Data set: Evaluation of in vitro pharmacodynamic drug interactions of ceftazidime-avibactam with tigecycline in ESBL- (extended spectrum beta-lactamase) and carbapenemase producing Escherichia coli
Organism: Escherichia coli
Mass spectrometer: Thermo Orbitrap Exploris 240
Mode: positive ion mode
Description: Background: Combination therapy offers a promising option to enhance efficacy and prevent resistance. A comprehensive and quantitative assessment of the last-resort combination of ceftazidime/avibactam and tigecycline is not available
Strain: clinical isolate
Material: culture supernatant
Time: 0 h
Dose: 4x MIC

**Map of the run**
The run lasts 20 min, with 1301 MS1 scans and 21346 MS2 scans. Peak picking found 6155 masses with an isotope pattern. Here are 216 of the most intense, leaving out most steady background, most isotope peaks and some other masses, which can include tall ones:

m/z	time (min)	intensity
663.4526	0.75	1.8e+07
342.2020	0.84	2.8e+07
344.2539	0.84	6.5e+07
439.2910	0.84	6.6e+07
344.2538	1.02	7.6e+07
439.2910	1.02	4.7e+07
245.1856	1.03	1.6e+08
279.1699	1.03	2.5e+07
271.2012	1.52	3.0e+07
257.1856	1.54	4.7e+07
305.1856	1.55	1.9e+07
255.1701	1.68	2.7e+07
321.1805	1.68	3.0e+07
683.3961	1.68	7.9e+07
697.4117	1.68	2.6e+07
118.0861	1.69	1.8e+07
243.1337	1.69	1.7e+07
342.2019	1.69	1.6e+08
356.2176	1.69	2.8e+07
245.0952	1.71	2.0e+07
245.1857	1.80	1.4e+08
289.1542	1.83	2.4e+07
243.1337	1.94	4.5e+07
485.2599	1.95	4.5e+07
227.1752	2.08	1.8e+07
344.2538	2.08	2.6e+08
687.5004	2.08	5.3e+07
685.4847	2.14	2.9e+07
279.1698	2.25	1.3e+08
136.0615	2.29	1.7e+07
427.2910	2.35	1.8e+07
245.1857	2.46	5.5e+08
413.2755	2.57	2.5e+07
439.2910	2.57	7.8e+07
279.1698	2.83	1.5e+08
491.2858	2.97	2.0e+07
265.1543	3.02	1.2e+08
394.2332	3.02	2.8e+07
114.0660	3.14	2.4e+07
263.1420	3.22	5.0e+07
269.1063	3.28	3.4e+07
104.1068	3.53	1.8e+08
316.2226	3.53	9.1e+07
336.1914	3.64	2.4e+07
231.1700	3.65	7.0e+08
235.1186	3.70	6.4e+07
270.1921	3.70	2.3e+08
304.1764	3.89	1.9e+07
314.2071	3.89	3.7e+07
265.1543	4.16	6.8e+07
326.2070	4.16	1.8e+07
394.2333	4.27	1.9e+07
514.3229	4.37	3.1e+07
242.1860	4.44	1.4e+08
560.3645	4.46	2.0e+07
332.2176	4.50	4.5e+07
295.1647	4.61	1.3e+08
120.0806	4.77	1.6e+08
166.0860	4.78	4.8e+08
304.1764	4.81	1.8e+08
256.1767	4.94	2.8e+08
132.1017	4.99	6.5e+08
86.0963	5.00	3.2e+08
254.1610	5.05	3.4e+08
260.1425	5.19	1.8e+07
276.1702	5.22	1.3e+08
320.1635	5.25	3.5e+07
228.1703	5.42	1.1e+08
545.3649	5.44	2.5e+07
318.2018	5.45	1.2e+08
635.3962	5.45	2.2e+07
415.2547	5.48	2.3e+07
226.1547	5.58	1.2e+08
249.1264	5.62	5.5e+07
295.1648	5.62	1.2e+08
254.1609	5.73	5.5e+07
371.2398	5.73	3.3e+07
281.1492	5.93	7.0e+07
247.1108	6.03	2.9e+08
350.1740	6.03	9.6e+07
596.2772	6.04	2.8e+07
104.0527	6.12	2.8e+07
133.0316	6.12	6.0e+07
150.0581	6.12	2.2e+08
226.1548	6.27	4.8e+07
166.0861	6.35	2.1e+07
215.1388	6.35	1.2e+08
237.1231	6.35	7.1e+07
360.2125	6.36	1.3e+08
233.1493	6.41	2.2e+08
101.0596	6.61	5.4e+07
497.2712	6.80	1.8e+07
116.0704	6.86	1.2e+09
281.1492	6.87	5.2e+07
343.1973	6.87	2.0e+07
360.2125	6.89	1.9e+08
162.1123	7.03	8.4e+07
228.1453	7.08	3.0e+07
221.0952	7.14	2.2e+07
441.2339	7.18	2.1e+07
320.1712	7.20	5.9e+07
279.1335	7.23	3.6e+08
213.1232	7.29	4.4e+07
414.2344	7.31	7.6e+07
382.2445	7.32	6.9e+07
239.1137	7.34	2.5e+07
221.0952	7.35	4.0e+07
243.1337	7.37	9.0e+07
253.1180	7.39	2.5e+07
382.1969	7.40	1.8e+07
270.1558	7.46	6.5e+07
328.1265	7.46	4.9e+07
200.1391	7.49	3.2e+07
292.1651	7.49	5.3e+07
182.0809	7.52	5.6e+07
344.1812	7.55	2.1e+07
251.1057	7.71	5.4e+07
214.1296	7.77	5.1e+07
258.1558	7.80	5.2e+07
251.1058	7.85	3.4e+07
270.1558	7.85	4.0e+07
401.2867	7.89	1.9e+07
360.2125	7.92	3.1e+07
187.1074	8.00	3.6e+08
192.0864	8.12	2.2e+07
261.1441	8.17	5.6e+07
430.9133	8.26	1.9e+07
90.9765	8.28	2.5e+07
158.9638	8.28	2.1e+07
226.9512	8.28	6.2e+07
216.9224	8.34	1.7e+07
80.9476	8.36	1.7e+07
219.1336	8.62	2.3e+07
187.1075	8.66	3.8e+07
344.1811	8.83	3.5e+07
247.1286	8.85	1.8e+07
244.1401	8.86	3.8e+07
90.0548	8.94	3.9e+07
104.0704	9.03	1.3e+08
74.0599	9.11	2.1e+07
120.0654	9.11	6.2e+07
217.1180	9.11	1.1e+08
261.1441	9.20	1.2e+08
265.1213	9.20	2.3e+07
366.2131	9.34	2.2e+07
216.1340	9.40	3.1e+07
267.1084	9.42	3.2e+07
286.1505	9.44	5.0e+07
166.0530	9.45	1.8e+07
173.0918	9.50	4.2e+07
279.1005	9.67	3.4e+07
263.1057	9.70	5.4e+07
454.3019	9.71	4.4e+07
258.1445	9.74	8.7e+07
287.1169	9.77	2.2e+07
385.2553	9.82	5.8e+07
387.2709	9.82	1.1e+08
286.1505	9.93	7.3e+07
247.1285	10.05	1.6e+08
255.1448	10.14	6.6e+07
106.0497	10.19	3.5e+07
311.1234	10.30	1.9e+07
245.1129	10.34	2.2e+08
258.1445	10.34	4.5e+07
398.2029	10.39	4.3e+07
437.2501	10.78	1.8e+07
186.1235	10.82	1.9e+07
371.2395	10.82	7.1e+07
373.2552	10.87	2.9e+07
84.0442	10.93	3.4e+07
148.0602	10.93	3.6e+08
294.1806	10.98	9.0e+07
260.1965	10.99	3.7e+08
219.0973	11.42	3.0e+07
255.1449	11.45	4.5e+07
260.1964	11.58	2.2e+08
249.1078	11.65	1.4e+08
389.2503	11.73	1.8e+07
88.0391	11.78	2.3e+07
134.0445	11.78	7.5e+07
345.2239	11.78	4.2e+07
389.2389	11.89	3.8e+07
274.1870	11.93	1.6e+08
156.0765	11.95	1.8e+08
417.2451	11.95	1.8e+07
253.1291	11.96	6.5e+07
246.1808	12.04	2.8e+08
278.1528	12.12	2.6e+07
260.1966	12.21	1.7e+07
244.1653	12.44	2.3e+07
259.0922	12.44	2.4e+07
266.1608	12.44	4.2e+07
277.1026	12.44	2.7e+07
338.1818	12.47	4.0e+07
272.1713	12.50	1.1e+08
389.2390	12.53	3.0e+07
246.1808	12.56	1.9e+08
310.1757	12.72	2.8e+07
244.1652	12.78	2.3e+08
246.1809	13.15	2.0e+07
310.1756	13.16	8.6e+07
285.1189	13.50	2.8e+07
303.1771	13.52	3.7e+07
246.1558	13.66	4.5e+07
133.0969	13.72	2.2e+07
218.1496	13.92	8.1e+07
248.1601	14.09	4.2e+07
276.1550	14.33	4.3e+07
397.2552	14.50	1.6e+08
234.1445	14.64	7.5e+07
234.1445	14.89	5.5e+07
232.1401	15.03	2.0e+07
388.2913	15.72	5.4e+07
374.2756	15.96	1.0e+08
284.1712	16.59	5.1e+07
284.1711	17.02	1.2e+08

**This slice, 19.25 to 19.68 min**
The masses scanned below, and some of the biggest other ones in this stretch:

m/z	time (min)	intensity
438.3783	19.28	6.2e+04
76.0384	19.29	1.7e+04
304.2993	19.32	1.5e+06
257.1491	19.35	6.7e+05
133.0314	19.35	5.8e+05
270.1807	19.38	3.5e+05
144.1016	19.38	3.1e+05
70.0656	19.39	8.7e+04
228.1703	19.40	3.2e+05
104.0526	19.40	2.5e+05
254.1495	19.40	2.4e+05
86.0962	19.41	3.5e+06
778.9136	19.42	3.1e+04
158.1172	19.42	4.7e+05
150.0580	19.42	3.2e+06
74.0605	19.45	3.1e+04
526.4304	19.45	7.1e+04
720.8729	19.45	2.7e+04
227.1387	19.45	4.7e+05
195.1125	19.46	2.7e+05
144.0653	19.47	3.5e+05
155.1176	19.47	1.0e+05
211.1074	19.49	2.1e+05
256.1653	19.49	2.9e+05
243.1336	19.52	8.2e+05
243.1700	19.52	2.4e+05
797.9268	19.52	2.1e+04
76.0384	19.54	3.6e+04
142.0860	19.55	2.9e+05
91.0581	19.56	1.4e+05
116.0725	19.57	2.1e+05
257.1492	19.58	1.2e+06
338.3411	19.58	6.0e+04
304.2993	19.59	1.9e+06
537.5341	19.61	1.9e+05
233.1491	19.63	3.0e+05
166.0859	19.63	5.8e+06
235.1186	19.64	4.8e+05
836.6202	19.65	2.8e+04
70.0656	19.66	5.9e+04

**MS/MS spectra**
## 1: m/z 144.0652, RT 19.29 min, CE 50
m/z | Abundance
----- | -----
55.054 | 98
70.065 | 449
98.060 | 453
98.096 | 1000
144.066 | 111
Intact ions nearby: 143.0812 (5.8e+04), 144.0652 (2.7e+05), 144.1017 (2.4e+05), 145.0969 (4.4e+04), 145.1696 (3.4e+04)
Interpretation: C6H10NO3+; most likely C6H9NO3 as [M+H]+. No structure assigned.

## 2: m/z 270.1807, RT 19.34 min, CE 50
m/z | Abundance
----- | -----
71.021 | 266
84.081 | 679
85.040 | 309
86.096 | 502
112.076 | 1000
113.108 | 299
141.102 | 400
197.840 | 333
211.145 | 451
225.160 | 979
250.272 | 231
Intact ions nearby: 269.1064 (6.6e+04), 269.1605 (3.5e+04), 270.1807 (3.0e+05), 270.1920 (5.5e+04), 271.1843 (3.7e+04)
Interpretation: Composition C13H24N3O3+; not identified further. Confidence 0.94. Likely class: Carboxylic acids and derivatives.
Fragment ions: 225.160 = C12H21N2O2+ (loss of CH3NO); 211.145 = C11H19N2O2+ (loss of C2H5NO); 141.102 = C7H13N2O+ (loss of C6H11NO2); 113.108 = C6H13N2+ (loss of C7H11NO3); 112.076 = C6H10NO+ (loss of C7H14N2O2); 86.096 = C5H12N+ (loss of C8H12N2O3); 85.040 = C3H5N2O+ (loss of C10H19NO2); 84.081 = C5H10N+ (loss of C8H14N2O3)

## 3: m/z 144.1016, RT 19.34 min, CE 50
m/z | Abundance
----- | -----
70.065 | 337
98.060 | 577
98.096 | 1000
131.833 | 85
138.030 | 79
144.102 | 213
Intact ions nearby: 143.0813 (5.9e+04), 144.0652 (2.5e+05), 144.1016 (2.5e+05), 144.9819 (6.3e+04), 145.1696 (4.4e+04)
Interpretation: Composition C7H14NO2+; not identified further. Confidence 1.00. Likely class: Carboxylic acids and derivatives.
Fragment ions: 144.102 = C7H14NO2+ (precursor); 98.096 = C6H12N+ (loss of CH2O2); 98.060 = C5H8NO+ (loss of C2H6O); 70.065 = C4H8N+ (loss of C3H6O2)

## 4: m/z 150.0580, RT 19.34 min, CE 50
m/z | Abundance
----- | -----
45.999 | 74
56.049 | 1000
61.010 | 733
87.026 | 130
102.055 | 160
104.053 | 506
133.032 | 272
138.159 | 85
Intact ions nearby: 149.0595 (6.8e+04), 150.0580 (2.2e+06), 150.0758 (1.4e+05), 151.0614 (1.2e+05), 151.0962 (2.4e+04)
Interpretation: [M+H]+ of Methionine (C5H11NO2S); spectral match. NC(CCSC)C(=O)O. (Organic acids and derivatives / Carboxylic acids and derivatives).
Fragment ions: 133.032 = C5H9O2S+ (loss of NH3); 104.053 = C4H10NS+ (loss of CH2O2); 102.055 = C4H8NO2+ (loss of CH4S); 87.026 = C4H7S+ (loss of CH5NO2); 61.010 = C2H5S+ (loss of C3H7NO2); 56.049 = C3H6N+ (loss of C2H6O2S)

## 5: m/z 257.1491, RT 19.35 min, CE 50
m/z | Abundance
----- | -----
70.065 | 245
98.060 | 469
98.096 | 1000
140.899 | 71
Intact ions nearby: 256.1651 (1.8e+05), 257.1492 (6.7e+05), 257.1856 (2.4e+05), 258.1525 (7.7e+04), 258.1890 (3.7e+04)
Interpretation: Composition C12H21N2O4+; not identified further. Confidence 0.90.
Fragment ions: 98.096 = C6H12N+ (loss of C6H9NO4); 98.060 = C5H8NO+ (loss of C7H13NO3); 70.065 = C4H8N+ (loss of C8H13NO4)

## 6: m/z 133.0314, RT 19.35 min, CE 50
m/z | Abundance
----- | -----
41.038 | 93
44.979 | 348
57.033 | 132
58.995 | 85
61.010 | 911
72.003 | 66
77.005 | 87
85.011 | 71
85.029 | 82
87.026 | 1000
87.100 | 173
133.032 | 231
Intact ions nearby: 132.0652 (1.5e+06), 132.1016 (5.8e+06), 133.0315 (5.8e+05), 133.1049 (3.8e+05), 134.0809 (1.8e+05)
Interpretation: Composition C5H9O2S+; not identified further. Confidence 1.00.
Fragment ions: 133.032 = C5H9O2S+ (precursor); 87.026 = C4H7S+ (loss of CH2O2); 85.029 = C4H5O2+ (loss of CH4S); 85.011 = C4H5S+ (loss of CH4O2); 77.005 = C2H5OS+ (loss of C3H4O); 61.010 = C2H5S+ (loss of C3H4O2); 58.995 = C2H3S+ (loss of C3H6O2); 57.033 = C3H5O+ (loss of C2H4OS); 44.979 = CHS+ (loss of C4H8O2); 41.038 = C3H5+ (loss of C2H4O2S)

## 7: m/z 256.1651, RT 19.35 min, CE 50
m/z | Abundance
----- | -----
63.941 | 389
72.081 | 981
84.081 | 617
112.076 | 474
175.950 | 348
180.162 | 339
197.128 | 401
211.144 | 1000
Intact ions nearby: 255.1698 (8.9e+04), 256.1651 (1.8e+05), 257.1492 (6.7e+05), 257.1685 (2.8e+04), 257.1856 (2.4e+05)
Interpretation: Tentative composition C12H22N3O3+. Confidence 0.72.
Fragment ions: 211.144 = C11H19N2O2+ (loss of CH3NO); 197.128 = C10H17N2O2+ (loss of C2H5NO); 112.076 = C6H10NO+ (loss of C6H12N2O2); 84.081 = C5H10N+ (loss of C7H12N2O3); 72.081 = C4H10N+ (loss of C8H12N2O3)

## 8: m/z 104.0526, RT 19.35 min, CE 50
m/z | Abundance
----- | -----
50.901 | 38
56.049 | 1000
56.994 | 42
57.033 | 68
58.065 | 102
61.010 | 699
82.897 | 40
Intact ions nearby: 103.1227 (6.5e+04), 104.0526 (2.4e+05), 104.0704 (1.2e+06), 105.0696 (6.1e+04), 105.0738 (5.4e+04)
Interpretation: Composition C4H10NS+; not identified further. May be an in-source fragment. Confidence 1.00.
Fragment ions: 61.010 = C2H5S+ (loss of C2H5N); 58.065 = C3H8N+ (loss of CH2S); 56.049 = C3H6N+ (loss of CH4S)

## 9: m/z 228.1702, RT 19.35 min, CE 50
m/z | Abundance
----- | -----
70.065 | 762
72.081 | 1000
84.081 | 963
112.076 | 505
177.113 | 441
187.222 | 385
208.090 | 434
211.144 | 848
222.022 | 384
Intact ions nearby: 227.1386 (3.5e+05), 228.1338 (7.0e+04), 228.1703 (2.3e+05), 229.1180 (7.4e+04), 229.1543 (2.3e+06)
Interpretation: Tentative composition C11H22N3O2+. Confidence 0.82.
Fragment ions: 211.144 = C11H19N2O2+ (loss of NH3); 112.076 = C6H10NO+ (loss of C5H12N2O); 84.081 = C5H10N+ (loss of C6H12N2O2); 72.081 = C4H10N+ (loss of C7H12N2O2); 70.065 = C4H8N+ (loss of C7H14N2O2)

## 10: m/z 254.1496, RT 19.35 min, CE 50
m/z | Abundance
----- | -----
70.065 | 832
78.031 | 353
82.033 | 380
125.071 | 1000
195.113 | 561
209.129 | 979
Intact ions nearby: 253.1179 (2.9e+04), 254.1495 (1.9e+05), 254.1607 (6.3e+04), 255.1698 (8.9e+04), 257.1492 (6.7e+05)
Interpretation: Tentative composition C12H20N3O3+. Confidence 0.70.
Fragment ions: 209.129 = C11H17N2O2+ (loss of CH3NO); 195.113 = C10H15N2O2+ (loss of C2H5NO); 125.071 = C6H9N2O+ (loss of C6H11NO2); 70.065 = C4H8N+ (loss of C8H12N2O3)

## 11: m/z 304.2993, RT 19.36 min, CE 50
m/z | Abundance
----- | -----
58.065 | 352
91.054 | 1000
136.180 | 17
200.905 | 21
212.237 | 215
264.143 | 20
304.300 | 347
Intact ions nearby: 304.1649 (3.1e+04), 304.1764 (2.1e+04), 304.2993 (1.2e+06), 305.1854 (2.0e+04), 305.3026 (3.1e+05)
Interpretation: Benzododecinium, CCCCCCCCCCCC[N+](C)(C)Cc1ccccc1 or a close isomer (C21H38N, [M]+). Confidence 0.97. Likely class: Benzene and substituted derivatives.
Fragment ions: 304.300 = C21H38N+ (precursor); 212.237 = C14H30N+ (loss of C7H8); 91.054 = C7H7+; 58.065 = C3H8N+

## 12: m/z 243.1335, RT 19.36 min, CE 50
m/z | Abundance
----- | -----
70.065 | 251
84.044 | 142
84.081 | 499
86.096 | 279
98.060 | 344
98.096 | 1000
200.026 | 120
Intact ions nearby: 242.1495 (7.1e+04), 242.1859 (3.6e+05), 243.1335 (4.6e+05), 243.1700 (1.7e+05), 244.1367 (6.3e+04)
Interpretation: Composition C11H19N2O4+; not identified further. Confidence 0.99.
Fragment ions: 98.096 = C6H12N+ (loss of C5H7NO4); 98.060 = C5H8NO+ (loss of C6H11NO3); 86.096 = C5H12N+ (loss of C6H7NO4); 84.081 = C5H10N+ (loss of C6H9NO4); 84.044 = C4H6NO+ (loss of C7H13NO3); 70.065 = C4H8N+ (loss of C7H11NO4)

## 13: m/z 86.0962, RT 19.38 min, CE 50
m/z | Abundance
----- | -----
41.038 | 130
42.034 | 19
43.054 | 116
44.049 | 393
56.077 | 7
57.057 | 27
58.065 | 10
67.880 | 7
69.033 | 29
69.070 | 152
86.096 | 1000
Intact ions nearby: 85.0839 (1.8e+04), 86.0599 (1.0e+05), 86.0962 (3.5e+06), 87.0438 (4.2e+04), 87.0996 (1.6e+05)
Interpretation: Composition C5H12N+; not identified further. May be an in-source fragment. Confidence 1.00.
Fragment ions: 86.096 = C5H12N+ (precursor); 69.070 = C5H9+ (loss of NH3); 44.049 = C2H6N+ (loss of C3H6); 43.054 = C3H7+ (loss of C2H5N); 42.034 = C2H4N+ (loss of C3H8); 41.038 = C3H5+ (loss of C2H7N)

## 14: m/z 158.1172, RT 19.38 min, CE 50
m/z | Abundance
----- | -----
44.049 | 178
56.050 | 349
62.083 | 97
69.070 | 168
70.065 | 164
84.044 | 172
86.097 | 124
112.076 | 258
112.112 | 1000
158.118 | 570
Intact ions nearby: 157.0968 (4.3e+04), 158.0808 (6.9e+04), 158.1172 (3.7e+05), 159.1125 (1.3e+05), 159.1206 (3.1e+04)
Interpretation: C8H16NO2+; most likely C8H15NO2 as [M+H]+. No structure assigned. Confidence 0.84. Likely class: Carboxylic acids and derivatives.
Fragment ions: 158.118 = C8H16NO2+ (precursor); 112.112 = C7H14N+ (loss of CH2O2); 112.076 = C6H10NO+ (loss of C2H6O); 86.097 = C5H12N+ (loss of C3H4O2); 84.044 = C4H6NO+ (loss of C4H10O); 70.065 = C4H8N+ (loss of C4H8O2); 69.070 = C5H9+ (loss of C3H7NO2); 56.050 = C3H6N+ (loss of C5H10O2); 44.049 = C2H6N+ (loss of C6H10O2)
Structure candidates for C8H15NO2 [M+H]+, most likely first: 2-(ethenylamino)-4-methylpentanoic acid, C=CNC(CC(C)C)C(=O)O 19%; 2-methyl-4-(2-methylpropyl)-1,3-oxazolidin-5-one, CC(C)CC1NC(C)OC1=O 9%; 2-(pentylideneamino)propanoic acid, CCCCC=NC(C)C(=O)O 6%; C=CNC(C(=O)O)C(C)CC (in silico) 5%; something else 61%

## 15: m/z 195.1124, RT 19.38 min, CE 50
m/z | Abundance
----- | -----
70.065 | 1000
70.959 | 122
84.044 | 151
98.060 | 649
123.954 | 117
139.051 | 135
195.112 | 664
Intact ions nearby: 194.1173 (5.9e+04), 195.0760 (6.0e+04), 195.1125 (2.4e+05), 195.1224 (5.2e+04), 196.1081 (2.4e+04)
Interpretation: Composition C10H15N2O2+; not identified further. Confidence 1.00.
Fragment ions: 195.112 = C10H15N2O2+ (precursor); 98.060 = C5H8NO+ (loss of C5H7NO); 84.044 = C4H6NO+ (loss of C6H9NO); 70.065 = C4H8N+ (loss of C6H7NO2)

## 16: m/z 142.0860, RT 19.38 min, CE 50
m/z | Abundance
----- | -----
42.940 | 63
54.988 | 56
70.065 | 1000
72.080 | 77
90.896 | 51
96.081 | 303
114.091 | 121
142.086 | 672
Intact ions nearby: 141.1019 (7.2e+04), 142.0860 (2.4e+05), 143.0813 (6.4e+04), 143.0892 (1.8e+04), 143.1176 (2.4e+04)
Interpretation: Composition C7H12NO2+; not identified further. Confidence 1.00.
Fragment ions: 142.086 = C7H12NO2+ (precursor); 114.091 = C6H12NO+ (loss of CO); 96.081 = C6H10N+ (loss of CH2O2); 72.080 = C4H10N+ (loss of C3H2O2); 70.065 = C4H8N+ (loss of C3H4O2)

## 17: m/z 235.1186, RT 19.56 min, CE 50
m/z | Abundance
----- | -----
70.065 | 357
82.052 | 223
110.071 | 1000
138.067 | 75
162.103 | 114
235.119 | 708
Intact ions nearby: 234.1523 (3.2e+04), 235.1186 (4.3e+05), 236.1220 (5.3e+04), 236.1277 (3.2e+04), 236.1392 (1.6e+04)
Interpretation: Level 2: Cyclo(his-pro) | C11H14N4O2 | [M+H]+ | O=C1NC(Cc2cnc[nH]2)C(=O)N2CCCC12. Belongs to Organic acids and derivatives > Carboxylic acids and derivatives.
Fragment ions: 235.119 = C11H15N4O2+ (precursor); 162.103 = C9H12N3+ (loss of C2H3NO2); 138.067 = C6H8N3O+ (loss of C5H7NO); 110.071 = C5H8N3+ (loss of C6H7NO2); 70.065 = C4H8N+ (loss of C7H7N3O2)

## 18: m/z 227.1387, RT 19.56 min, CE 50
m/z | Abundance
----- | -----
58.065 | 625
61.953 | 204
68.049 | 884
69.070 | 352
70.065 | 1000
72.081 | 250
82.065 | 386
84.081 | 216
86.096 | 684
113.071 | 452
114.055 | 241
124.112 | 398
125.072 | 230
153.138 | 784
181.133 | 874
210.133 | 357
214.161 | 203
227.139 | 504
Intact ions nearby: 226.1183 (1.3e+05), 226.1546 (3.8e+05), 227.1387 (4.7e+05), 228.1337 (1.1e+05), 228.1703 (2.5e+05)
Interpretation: C11H19N2O3+; most likely C11H18N2O3 as [M+H]+. No structure assigned. Confidence 0.94. Likely class: Carboxylic acids and derivatives.
Fragment ions: 227.139 = C11H19N2O3+ (precursor); 181.133 = C10H17N2O+ (loss of CH2O2); 153.138 = C9H17N2+ (loss of C2H2O3); 125.072 = C6H9N2O+ (loss of C5H10O2); 124.112 = C8H14N+ (loss of C3H5NO3); 114.055 = C5H8NO2+ (loss of C6H11NO); 113.071 = C5H9N2O+ (loss of C6H10O2); 86.096 = C5H12N+ (loss of C6H7NO3); 84.081 = C5H10N+ (loss of C6H9NO3); 82.065 = C5H8N+ (loss of C6H11NO3); 72.081 = C4H10N+ (loss of C7H9NO3); 70.065 = C4H8N+ (loss of C7H11NO3); 69.070 = C5H9+ (loss of C6H10N2O3); 68.049 = C4H6N+ (loss of C7H13NO3); 58.065 = C3H8N+ (loss of C8H11NO3)
Structure candidates for C11H18N2O3 [M+H]+, most likely first: cyclo(L-Leu-L-4-Hyp), CC(C)CC1NC(=O)C2CC(O)CN2C1=O 12%; CC(C)CC1NC(=O)C2C(O)CCN2C1=O 10%; CCC(C)C1NC(=O)C2C(O)CCN2C1=O 7%; CCC(C)C1NC(=O)C2CCC(O)N2C1=O 4%; Staphyloamide A, CCC(C)C1NC(=O)C2(O)CCCN2C1=O 4%; something else 63%

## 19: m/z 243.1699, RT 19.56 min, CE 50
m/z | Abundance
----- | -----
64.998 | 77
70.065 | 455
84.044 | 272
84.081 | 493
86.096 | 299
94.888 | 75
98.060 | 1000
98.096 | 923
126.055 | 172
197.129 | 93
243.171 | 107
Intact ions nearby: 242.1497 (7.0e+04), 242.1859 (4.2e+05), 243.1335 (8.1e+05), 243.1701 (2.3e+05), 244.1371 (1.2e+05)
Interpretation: Composition C12H23N2O3+; not identified further. Confidence 0.96.
Fragment ions: 243.171 = C12H23N2O3+ (precursor); 197.129 = C10H17N2O2+ (loss of C2H6O); 126.055 = C6H8NO2+ (loss of C6H15NO); 98.096 = C6H12N+ (loss of C6H11NO3); 98.060 = C5H8NO+ (loss of C7H15NO2); 86.096 = C5H12N+ (loss of C7H11NO3); 84.081 = C5H10N+ (loss of C7H13NO3); 84.044 = C4H6NO+ (loss of C8H17NO2); 70.065 = C4H8N+ (loss of C8H15NO3)

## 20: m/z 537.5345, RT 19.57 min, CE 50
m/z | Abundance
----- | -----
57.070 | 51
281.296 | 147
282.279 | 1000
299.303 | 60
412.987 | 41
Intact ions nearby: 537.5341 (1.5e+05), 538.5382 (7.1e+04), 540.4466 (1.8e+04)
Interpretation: C34H69N2O2+; most likely C34H68N2O2 as [M+H]+. No structure assigned. Confidence 0.99. Likely class: Fatty Acyls.
Fragment ions: 282.279 = C18H36NO+; 281.296 = C18H37N2+; 57.070 = C4H9+
Structure candidates for C34H68N2O2 [M+H]+, most likely first: N-[2-(hexadecanoylamino)ethyl]hexadecanamide, CCCCCCCCCCCCCCCC(=O)NCCNC(=O)CCCCCCCCCCCCCCC 59%; something else 41%

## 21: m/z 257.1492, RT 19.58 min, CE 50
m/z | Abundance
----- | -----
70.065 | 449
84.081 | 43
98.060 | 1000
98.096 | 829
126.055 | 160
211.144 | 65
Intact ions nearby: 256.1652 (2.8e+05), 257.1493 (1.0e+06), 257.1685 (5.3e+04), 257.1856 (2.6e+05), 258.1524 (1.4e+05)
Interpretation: C12H21N2O4+; most likely C12H20N2O4 as [M+H]+. No structure assigned. Confidence 0.76. Likely class: Carboxylic acids and derivatives.
Fragment ions: 211.144 = C11H19N2O2+ (loss of CH2O2); 126.055 = C6H8NO2+ (loss of C6H13NO2); 98.096 = C6H12N+ (loss of C6H9NO4); 98.060 = C5H8NO+ (loss of C7H13NO3); 84.081 = C5H10N+ (loss of C7H11NO4); 70.065 = C4H8N+ (loss of C8H13NO4)
Structure candidates for C12H20N2O4 [M+H]+, most likely first: CCC(C)C(NC(=O)CN1CCCC1=O)C(=O)O 10%; CC(C)CC(NC(=O)C1CCCN1C=O)C(=O)O (in silico) 6%; CCC(C)C(NC(=O)C1CCCN1C=O)C(=O)O (in silico) 5%; CC(C)CC(NC(=O)CN1CCCC1=O)C(=O)O 3%; something else 76%

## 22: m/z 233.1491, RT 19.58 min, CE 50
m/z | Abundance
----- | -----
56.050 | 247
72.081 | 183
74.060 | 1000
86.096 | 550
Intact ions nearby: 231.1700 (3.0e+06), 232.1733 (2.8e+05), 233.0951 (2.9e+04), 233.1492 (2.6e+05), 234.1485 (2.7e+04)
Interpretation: C10H21N2O4+; most likely C10H20N2O4 as [M+H]+. No structure assigned. Confidence 0.98. Likely class: Carboxylic acids and derivatives.
Fragment ions: 86.096 = C5H12N+ (loss of C5H9NO4); 74.060 = C3H8NO+ (loss of C7H13NO3); 72.081 = C4H10N+ (loss of C6H11NO4); 56.050 = C3H6N+ (loss of C7H15NO4)
Structure candidates for C10H20N2O4 [M+H]+, most likely first: Threonylleucine, CC(C)CC(NC(=O)C(N)C(C)O)C(=O)O 11%; Thr-Ile, CCC(C)C(NC(=O)C(N)C(C)O)C(=O)O 5%; something else 84%

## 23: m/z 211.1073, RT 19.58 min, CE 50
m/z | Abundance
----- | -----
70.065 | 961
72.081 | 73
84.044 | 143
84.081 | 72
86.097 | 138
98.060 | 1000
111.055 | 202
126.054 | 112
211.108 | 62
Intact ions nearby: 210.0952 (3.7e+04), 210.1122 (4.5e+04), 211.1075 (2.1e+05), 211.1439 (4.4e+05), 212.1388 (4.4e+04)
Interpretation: Composition C10H15N2O3+; not identified further. Confidence 0.99.
Fragment ions: 211.108 = C10H15N2O3+ (precursor); 126.054 = C6H8NO2+ (loss of C4H7NO); 111.055 = C5H7N2O+ (loss of C5H8O2); 98.060 = C5H8NO+ (loss of C5H7NO2); 86.097 = C5H12N+ (loss of C5H3NO3); 84.081 = C5H10N+ (loss of C5H5NO3); 84.044 = C4H6NO+ (loss of C6H9NO2); 72.081 = C4H10N+ (loss of C6H5NO3); 70.065 = C4H8N+ (loss of C6H7NO3)
Structure candidates for C10H14N2O3 [M+H]+, most likely first: Cyclic-Pro-hyp, O=C1C2CC(O)CN2C(=O)C2CCCN12 10%; something else 90%

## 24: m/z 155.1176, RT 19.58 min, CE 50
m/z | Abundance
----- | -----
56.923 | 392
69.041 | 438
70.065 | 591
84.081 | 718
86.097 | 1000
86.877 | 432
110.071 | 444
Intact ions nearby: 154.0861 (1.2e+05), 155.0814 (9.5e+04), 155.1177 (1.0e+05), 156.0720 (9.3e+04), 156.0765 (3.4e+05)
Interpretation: Composition C8H15N2O+; not identified further. Confidence 0.92.
Fragment ions: 86.097 = C5H12N+ (loss of C3H3NO); 84.081 = C5H10N+ (loss of C3H5NO); 70.065 = C4H8N+ (loss of C4H7NO)

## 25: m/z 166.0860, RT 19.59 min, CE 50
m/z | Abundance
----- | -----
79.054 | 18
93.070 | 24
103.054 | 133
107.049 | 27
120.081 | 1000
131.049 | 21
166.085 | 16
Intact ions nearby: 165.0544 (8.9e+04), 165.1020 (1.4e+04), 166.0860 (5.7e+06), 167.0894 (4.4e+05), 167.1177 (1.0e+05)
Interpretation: C9H11NO2, seen as [M+H]+. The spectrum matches Phenylalanine, C(N)(Cc1ccccc1)C(=O)O (MSI level 2).
Fragment ions: 166.085 = C9H12NO2+ (precursor); 131.049 = C9H7O+ (loss of H2O + NH3); 120.081 = C8H10N+ (loss of CH2O2); 107.049 = C7H7O+ (loss of C2H5NO); 103.054 = C8H7+ (loss of CH5NO2); 93.070 = C7H9+ (loss of C2H3NO2); 79.054 = C6H7+ (loss of C3H5NO2)

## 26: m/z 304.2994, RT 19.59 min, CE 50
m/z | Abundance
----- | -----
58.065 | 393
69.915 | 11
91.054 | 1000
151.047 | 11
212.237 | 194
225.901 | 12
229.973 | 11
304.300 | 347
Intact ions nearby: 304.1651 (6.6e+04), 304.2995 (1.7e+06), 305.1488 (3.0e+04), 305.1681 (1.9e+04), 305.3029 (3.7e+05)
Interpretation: Composition C21H38N+; not identified further. Confidence 1.00.
Fragment ions: 304.300 = C21H38N+ (precursor); 212.237 = C14H30N+ (loss of C7H8); 91.054 = C7H7+; 58.065 = C3H8N+

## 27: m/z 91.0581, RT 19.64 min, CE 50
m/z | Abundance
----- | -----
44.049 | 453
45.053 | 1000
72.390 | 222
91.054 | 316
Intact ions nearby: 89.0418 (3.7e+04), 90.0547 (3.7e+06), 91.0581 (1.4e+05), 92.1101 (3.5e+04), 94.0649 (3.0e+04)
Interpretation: Composition C3H8NO2+; not identified further. What was isolated is the M+1 isotope of that ion.

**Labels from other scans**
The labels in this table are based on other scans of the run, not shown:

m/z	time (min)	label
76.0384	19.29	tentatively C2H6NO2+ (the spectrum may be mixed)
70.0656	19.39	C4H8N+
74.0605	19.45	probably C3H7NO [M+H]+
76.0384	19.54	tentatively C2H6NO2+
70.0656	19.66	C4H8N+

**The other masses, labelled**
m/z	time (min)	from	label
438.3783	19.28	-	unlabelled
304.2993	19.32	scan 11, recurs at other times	Benzododecinium or an isomer, C21H38N [M]+, usually a lab contaminant (perhaps background, or a peak's tail)
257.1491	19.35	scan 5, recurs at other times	C12H21N2O4+ (perhaps background, or a peak's tail)
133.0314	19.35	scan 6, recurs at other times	C5H9O2S+ (perhaps background, or a peak's tail)
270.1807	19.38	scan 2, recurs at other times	C13H24N3O3+ (perhaps background, or a peak's tail)
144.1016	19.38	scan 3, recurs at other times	C7H14NO2+ (perhaps background, or a peak's tail)
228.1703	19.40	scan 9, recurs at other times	tentatively C11H22N3O2+ (perhaps background, or a peak's tail)
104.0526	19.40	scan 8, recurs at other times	C4H10NS+ (perhaps background, or a peak's tail)
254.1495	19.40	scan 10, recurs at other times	tentatively C12H20N3O3+ (perhaps background, or a peak's tail)
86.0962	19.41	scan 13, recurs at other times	C5H12N+ (perhaps background, or a peak's tail)
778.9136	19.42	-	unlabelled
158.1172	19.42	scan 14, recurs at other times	probably C8H15NO2 [M+H]+ (perhaps background, or a peak's tail)
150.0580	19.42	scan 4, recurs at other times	putatively Methionine, C5H11NO2S [M+H]+ (perhaps background, or a peak's tail)
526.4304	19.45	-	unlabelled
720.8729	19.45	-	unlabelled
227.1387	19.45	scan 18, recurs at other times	probably C11H18N2O3 [M+H]+ (perhaps background, or a peak's tail)
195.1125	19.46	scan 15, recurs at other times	C10H15N2O2+ (perhaps background, or a peak's tail)
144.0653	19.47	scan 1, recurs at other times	probably C6H9NO3 [M+H]+ (perhaps background, or a peak's tail)
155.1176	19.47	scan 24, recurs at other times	C8H15N2O+ (perhaps background, or a peak's tail)
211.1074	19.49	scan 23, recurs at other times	C10H15N2O3+ (perhaps background, or a peak's tail)
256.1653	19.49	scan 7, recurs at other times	tentatively C12H22N3O3+ (perhaps background, or a peak's tail)
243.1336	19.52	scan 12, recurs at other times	C11H19N2O4+ (perhaps background, or a peak's tail)
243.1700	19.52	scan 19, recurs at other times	C12H23N2O3+ (perhaps background, or a peak's tail)
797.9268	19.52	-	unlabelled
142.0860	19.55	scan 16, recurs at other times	C7H12NO2+ (perhaps background, or a peak's tail)
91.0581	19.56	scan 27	perhaps an isotope peak of C3H8NO2+
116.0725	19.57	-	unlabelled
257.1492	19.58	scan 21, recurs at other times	probably C12H20N2O4 [M+H]+ (perhaps background, or a peak's tail)
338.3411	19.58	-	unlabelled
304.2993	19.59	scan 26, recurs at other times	C21H38N+ (perhaps background, or a peak's tail)
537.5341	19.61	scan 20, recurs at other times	probably C34H68N2O2 [M+H]+ (perhaps background, or a peak's tail)
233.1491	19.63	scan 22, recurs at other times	probably C10H20N2O4 [M+H]+ (perhaps background, or a peak's tail)
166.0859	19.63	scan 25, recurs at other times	putatively Phenylalanine, C9H11NO2 [M+H]+ (perhaps background, or a peak's tail)
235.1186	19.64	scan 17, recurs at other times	putatively Cyclo(his-pro), C11H14N4O2 [M+H]+ (perhaps background, or a peak's tail)
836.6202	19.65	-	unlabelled